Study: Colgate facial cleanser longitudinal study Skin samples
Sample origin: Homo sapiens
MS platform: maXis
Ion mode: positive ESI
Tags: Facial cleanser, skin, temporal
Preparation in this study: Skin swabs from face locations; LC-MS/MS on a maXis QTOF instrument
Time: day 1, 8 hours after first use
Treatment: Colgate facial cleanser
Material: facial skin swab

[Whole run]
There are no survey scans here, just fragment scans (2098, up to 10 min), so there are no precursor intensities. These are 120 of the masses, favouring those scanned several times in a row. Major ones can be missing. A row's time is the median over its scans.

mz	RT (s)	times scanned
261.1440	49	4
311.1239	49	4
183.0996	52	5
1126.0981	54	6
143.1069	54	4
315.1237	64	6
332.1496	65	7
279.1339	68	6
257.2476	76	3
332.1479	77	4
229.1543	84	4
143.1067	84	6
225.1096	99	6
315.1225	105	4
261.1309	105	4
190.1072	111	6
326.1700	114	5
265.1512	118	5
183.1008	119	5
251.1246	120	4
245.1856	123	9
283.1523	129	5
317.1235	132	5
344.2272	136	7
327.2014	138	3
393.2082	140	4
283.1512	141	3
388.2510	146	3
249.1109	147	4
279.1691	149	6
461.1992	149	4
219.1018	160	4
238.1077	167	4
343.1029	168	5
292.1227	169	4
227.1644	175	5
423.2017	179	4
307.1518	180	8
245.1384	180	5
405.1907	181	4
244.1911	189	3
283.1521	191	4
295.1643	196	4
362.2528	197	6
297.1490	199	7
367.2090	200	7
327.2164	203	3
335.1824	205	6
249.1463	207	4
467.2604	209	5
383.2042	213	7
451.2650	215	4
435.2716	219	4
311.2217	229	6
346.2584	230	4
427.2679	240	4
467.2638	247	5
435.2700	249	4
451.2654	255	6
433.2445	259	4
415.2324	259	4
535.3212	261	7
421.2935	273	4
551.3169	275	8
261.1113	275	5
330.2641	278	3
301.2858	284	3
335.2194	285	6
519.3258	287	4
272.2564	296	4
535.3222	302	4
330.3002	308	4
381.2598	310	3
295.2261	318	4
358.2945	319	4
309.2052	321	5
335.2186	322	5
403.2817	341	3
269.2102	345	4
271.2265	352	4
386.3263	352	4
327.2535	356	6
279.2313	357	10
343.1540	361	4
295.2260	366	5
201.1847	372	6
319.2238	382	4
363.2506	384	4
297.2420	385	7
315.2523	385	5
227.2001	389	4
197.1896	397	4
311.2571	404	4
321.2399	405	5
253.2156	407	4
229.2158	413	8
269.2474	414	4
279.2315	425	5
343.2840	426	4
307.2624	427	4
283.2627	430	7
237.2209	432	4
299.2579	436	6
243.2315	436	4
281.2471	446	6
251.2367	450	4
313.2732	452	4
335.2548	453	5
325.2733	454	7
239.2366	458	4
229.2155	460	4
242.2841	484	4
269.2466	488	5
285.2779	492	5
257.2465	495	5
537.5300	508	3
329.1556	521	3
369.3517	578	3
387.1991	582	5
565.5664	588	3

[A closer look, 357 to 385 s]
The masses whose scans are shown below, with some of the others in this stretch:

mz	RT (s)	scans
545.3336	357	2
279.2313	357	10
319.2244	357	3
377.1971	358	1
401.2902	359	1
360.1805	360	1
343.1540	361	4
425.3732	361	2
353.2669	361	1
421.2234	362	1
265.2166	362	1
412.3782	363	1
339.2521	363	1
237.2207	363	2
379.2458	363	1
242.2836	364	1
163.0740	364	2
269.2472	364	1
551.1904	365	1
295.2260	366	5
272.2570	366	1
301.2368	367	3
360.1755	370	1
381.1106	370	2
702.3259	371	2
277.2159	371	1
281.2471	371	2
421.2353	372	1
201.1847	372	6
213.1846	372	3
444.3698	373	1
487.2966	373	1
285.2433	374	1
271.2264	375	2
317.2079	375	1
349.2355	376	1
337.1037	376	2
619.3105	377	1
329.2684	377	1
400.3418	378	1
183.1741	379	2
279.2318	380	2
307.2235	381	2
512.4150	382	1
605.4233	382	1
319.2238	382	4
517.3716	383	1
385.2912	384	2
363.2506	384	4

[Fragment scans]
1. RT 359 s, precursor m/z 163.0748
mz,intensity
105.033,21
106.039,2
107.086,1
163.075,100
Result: The ion is C10H11O2+. May be an in-source fragment. (p = 0.98).
Assigned peaks: m/z 163.075 C10H11O2+ (precursor) | m/z 107.086 C8H11+ (loss of C2O2) | m/z 105.033 C7H5O+ (loss of C3H6O)

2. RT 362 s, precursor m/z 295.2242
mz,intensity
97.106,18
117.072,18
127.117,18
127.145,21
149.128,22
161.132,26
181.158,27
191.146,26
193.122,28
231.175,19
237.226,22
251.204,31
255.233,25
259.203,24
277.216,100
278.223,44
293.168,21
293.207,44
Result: The ion is C18H31O3+. This scan alone may not settle the call.

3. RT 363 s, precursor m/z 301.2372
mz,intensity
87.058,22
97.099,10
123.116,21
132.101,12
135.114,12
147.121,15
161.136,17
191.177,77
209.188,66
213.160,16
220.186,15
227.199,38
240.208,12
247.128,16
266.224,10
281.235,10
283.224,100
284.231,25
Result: The ion is C17H33O4+. Some main peaks are unassigned, so the spectrum may be mixed.

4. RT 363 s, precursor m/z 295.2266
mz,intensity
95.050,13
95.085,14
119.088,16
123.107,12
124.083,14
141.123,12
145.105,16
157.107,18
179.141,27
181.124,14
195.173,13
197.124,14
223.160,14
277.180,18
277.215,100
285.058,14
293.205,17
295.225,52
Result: The ion is C18H31O3+.

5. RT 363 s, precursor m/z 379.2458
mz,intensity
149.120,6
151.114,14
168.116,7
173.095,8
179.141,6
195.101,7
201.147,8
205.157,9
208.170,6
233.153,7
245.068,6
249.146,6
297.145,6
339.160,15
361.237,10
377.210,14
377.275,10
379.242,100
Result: Neutral losses: H2O to 361.237.

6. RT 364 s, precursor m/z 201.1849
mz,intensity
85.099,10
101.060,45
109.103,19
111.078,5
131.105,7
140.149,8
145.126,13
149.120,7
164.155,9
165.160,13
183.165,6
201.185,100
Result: Ion formula probably C12H25O2+. (p = 0.73).
Assigned peaks: m/z 201.185 C12H25O2+ (precursor) | m/z 109.103 C8H13+ | m/z 101.060 C5H9O2+
Ranked candidates for C12H24O2 [M+H]+: Isobutyl octanoate, CCCCCCCC(=O)OCC(C)C: 0.28 | Butyl octanoate, CCCCCCCC(=O)OCCCC: 0.10 | none of these: 0.62

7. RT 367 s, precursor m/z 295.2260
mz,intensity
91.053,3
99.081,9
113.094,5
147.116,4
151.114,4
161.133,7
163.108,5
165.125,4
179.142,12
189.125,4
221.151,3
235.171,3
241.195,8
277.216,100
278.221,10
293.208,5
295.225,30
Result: Likely formula C18H30O3 ([M+H]+, ion C18H31O3+). (p = 0.90).
Assigned peaks: m/z 295.225 C18H31O3+ (precursor) | m/z 277.216 C18H29O2+ (loss of H2O) | m/z 241.195 C18H25+ (loss of 3 H2O) | m/z 161.133 C12H17+ | m/z 147.116 C11H15+ | m/z 99.081 C6H11O+

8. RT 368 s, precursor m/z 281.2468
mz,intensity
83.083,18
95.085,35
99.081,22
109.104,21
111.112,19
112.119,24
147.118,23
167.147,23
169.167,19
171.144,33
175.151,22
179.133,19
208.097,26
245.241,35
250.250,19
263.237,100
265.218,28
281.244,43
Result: The ion is C18H33O2+. Some main peaks are unassigned, so the spectrum may be mixed.

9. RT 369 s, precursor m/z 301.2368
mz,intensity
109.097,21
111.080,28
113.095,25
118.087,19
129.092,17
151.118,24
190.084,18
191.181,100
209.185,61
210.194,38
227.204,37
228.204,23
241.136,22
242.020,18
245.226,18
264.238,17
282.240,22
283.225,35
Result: Likely formula C17H32O4 ([M+H]+, ion C17H33O4+). Some main peaks are unassigned, so the spectrum may be mixed.

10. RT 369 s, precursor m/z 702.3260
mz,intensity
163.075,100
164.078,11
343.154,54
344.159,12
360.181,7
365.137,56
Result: Tentatively Di(propylene glycol) dibenzoate, CC(COCC(C)OC(=O)c1ccccc1)OC(=O)c1ccccc1 or a related isomer (C20H22O5, [2M+NH4]+). Another ion of the same compound would help confirm this. (p = 0.66).
Assigned peaks: m/z 365.137 C22H21O5+ | m/z 360.181 C20H26NO5+ | m/z 343.154 C20H23O5+ | m/z 163.075 C10H11O2+

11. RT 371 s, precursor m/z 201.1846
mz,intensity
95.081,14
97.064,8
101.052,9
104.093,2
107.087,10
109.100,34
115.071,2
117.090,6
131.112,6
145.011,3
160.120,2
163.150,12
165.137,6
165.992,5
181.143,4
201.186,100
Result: Likely formula C12H24O2 ([M+H]+, ion C12H25O2+).

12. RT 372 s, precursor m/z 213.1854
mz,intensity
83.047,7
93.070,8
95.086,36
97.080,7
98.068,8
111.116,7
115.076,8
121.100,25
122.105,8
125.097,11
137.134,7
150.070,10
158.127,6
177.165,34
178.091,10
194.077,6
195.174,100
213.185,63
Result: Likely formula C13H24O2 ([M+H]+, ion C13H25O2+). (p = 0.93).
Assigned peaks: m/z 213.185 C13H25O2+ (precursor) | m/z 195.174 C13H23O+ (loss of H2O) | m/z 125.097 C8H13O+ (loss of C5H12O) | m/z 115.076 C6H11O2+ (loss of C7H14) | m/z 111.116 C8H15+ | m/z 95.086 C7H11+ | m/z 93.070 C7H9+
Ranked candidates for C13H24O2 [M+H]+: delta-Tridecalactone, CCCCCCCCC1CCCC(=O)O1: 0.24 | 10-Methyldodecan-4-olide, CCC(C)CCCCCC1CCC(=O)O1: 0.04 | 5-[(4S)-4-methyloctyl]oxolan-2-one, CCCCC(C)CCCC1CCC(=O)O1: 0.04 | none of these: 0.68

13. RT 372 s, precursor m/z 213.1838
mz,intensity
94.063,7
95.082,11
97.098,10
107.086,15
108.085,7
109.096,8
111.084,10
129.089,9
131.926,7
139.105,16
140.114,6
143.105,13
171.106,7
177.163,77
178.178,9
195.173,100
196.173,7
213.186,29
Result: [M+H]+ of C13H24O2; probably delta-Tridecalactone, CCCCCCCCC1CCCC(=O)O1 or a near isomer. (p = 0.77). Class: Lactones. This scan alone may not settle the call.
Assigned peaks: m/z 213.186 C13H25O2+ (precursor) | m/z 195.173 C13H23O+ (loss of H2O) | m/z 177.163 C13H21+ (loss of 2 H2O) | m/z 107.086 C8H11+
Ranked candidates for C13H24O2 [M+H]+: delta-Tridecalactone, CCCCCCCCC1CCCC(=O)O1: 0.40 | 6-heptyl-5-methyloxan-2-one, CCCCCCCC1OC(=O)CCC1C: 0.04 | 8-hexyloxocan-2-one, CCCCCCC1CCCCCC(=O)O1: 0.03 | none of these: 0.53

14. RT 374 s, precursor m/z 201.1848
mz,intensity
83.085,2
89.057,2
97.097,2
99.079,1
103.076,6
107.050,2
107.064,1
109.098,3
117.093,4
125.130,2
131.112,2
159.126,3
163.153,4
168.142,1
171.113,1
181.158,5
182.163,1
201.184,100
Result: The ion is C12H25O2+.

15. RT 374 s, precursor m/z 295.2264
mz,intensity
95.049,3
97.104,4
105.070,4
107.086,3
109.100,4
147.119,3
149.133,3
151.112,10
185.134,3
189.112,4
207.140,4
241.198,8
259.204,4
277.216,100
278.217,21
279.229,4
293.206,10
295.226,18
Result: Likely formula C18H30O3 ([M+H]+, ion C18H31O3+). (p = 0.84).
Assigned peaks: m/z 295.226 C18H31O3+ (precursor) | m/z 277.216 C18H29O2+ (loss of H2O) | m/z 259.204 C18H27O+ (loss of 2 H2O) | m/z 151.112 C10H15O+

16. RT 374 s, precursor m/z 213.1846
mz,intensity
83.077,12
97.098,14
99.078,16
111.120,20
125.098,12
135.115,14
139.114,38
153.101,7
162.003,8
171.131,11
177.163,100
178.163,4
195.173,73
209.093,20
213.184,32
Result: Tentatively delta-Tridecalactone, CCCCCCCCC1CCCC(=O)O1 or a related isomer (C13H24O2, [M+H]+). (p = 0.53). Class: Lactones.
Assigned peaks: m/z 213.184 C13H25O2+ (precursor) | m/z 195.173 C13H23O+ (loss of H2O) | m/z 177.163 C13H21+ (loss of 2 H2O)
Ranked candidates for C13H24O2 [M+H]+: delta-Tridecalactone, CCCCCCCCC1CCCC(=O)O1: 0.29 | 6-Hydroxydihydrotheaspirane, CC1CCC2(O1)C(C)(C)CCCC2(C)O: 0.06 | 5-(5-methyloctyl)oxolan-2-one, CCCC(C)CCCCC1CCC(=O)O1: 0.05 | 8-hexyloxocan-2-one, CCCCCCC1CCCCCC(=O)O1: 0.04 | none of these: 0.56

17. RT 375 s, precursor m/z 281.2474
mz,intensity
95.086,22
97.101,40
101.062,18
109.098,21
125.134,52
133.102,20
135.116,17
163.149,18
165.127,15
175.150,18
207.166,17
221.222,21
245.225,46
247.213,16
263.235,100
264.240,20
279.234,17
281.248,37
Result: The ion is C18H33O2+.

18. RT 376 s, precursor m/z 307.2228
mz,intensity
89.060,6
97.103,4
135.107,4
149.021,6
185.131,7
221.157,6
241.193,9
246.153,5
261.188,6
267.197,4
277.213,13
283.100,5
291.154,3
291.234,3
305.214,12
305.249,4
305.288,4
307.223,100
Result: The ion is C17H32NaO3+. Another ion of the same compound would help confirm this.

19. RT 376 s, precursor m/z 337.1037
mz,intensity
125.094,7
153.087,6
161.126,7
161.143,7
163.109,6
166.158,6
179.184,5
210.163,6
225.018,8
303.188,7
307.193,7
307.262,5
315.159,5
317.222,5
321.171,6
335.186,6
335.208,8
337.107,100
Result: The ion is C18H18NaO5+. Another ion of the same compound would help confirm this.

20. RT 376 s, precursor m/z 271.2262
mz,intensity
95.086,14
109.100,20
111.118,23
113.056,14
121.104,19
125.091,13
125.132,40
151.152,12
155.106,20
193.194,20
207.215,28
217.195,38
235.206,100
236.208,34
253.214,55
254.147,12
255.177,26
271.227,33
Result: Likely formula C16H30O3 ([M+H]+, ion C16H31O3+).

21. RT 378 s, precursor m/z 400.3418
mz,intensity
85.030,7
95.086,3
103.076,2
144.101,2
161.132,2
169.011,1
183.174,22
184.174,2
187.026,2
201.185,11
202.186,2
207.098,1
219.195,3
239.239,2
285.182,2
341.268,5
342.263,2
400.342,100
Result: The ion is C23H46NO4+. (p = 0.91). Class: Fatty Acyls.
Assigned peaks: m/z 400.342 C23H46NO4+ (precursor) | m/z 342.263 C19H36NO4+ (loss of C4H10) | m/z 341.268 C20H37O4+ (loss of C3H9N) | m/z 239.239 C16H31O+ | m/z 219.195 C12H27O3+ | m/z 201.185 C12H25O2+ | m/z 183.174 C12H23O+ | m/z 161.132 C12H17+ | m/z 144.101 C7H14NO2+ | m/z 103.076 C5H11O2+ | m/z 95.086 C7H11+ | m/z 85.030 C4H5O2+

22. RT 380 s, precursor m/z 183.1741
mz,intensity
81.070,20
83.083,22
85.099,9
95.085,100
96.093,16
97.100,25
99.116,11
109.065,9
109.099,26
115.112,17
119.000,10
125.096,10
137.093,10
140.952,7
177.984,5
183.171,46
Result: Likely formula C12H24O2 ([M+H-H2O]+, ion C12H23O+). This scan alone may not settle the call. (p = 0.79).
Assigned peaks: m/z 125.096 C8H13O+ (loss of C4H10) | m/z 115.112 C7H15O+ (loss of C5H8) | m/z 99.116 C7H15+ (loss of C5H8O) | m/z 95.085 C7H11+ (loss of C5H12O) | m/z 81.070 C6H9+
Ranked candidates for C12H24O2 [M+H-H2O]+: Dodecanoic acid, CCCCCCCCCCCC(=O)O: 0.23 | none of these: 0.77

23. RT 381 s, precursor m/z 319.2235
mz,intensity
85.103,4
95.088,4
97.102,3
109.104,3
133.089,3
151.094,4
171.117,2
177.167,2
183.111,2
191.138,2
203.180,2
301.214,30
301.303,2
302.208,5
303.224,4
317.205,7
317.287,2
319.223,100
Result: Neutral losses: H2O to 301.214. Small ions: 97.102 C7H13+. Ranked ion formulas (unconfirmed): C15H31N2O5+ 0.40.

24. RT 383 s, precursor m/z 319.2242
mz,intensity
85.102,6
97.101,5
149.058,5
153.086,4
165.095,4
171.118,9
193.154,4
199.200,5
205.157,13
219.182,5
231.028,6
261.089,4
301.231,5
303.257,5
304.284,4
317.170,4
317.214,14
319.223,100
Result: Ion formula probably C18H32NaO3+. This scan alone may not settle the call.

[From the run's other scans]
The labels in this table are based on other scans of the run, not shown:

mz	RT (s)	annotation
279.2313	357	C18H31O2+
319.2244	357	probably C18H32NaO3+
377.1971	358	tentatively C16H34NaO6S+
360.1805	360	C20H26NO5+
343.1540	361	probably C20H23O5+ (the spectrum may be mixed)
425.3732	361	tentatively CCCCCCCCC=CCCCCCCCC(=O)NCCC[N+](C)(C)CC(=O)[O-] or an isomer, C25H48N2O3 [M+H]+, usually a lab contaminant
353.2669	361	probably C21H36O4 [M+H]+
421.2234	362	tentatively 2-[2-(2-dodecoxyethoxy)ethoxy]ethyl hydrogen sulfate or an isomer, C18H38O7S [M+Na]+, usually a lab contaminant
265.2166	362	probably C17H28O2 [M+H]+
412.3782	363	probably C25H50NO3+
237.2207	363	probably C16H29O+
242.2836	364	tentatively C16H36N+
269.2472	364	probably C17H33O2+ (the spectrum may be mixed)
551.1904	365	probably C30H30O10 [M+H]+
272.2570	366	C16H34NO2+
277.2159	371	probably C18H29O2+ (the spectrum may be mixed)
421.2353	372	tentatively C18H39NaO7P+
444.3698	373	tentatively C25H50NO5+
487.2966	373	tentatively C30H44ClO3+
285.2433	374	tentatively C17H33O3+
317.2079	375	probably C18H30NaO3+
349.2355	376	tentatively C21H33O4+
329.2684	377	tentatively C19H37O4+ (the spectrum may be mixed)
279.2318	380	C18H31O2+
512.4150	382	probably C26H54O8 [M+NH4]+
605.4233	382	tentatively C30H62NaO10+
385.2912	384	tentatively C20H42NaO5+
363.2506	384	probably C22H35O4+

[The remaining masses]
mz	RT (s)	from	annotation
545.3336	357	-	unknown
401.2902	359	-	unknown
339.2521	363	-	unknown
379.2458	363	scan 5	unknown
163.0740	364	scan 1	C10H11O2+
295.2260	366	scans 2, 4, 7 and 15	probably C18H30O3 [M+H]+
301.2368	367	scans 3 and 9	probably C17H32O4 [M+H]+ (the spectrum may be mixed)
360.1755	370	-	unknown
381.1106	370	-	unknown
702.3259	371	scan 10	tentatively Di(propylene glycol) dibenzoate or an isomer, C20H22O5 [2M+NH4]+, usually a lab contaminant
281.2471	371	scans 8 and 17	probably C18H33O2+ (the spectrum may be mixed)
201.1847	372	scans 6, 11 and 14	probably C12H24O2 [M+H]+
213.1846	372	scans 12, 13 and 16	likely delta-Tridecalactone or an isomer, C13H24O2 [M+H]+
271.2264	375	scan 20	probably C16H30O3 [M+H]+
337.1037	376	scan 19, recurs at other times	probably C18H18NaO5+ (perhaps background, or a peak's tail)
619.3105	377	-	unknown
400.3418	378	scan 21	C23H46NO4+
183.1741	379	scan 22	probably C12H24O2 [M+H-H2O]+
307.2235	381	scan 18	probably C17H32NaO3+
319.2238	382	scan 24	tentatively C18H32NaO3+
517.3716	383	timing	probably [M+Na]+ of the molecule that gives 512.4150 (C26H54O8)

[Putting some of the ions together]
- At 382 s, 2 masses probably come from one molecule, C26H54O8: 512.4150 [M+NH4]+ and 517.3716 [M+Na]+.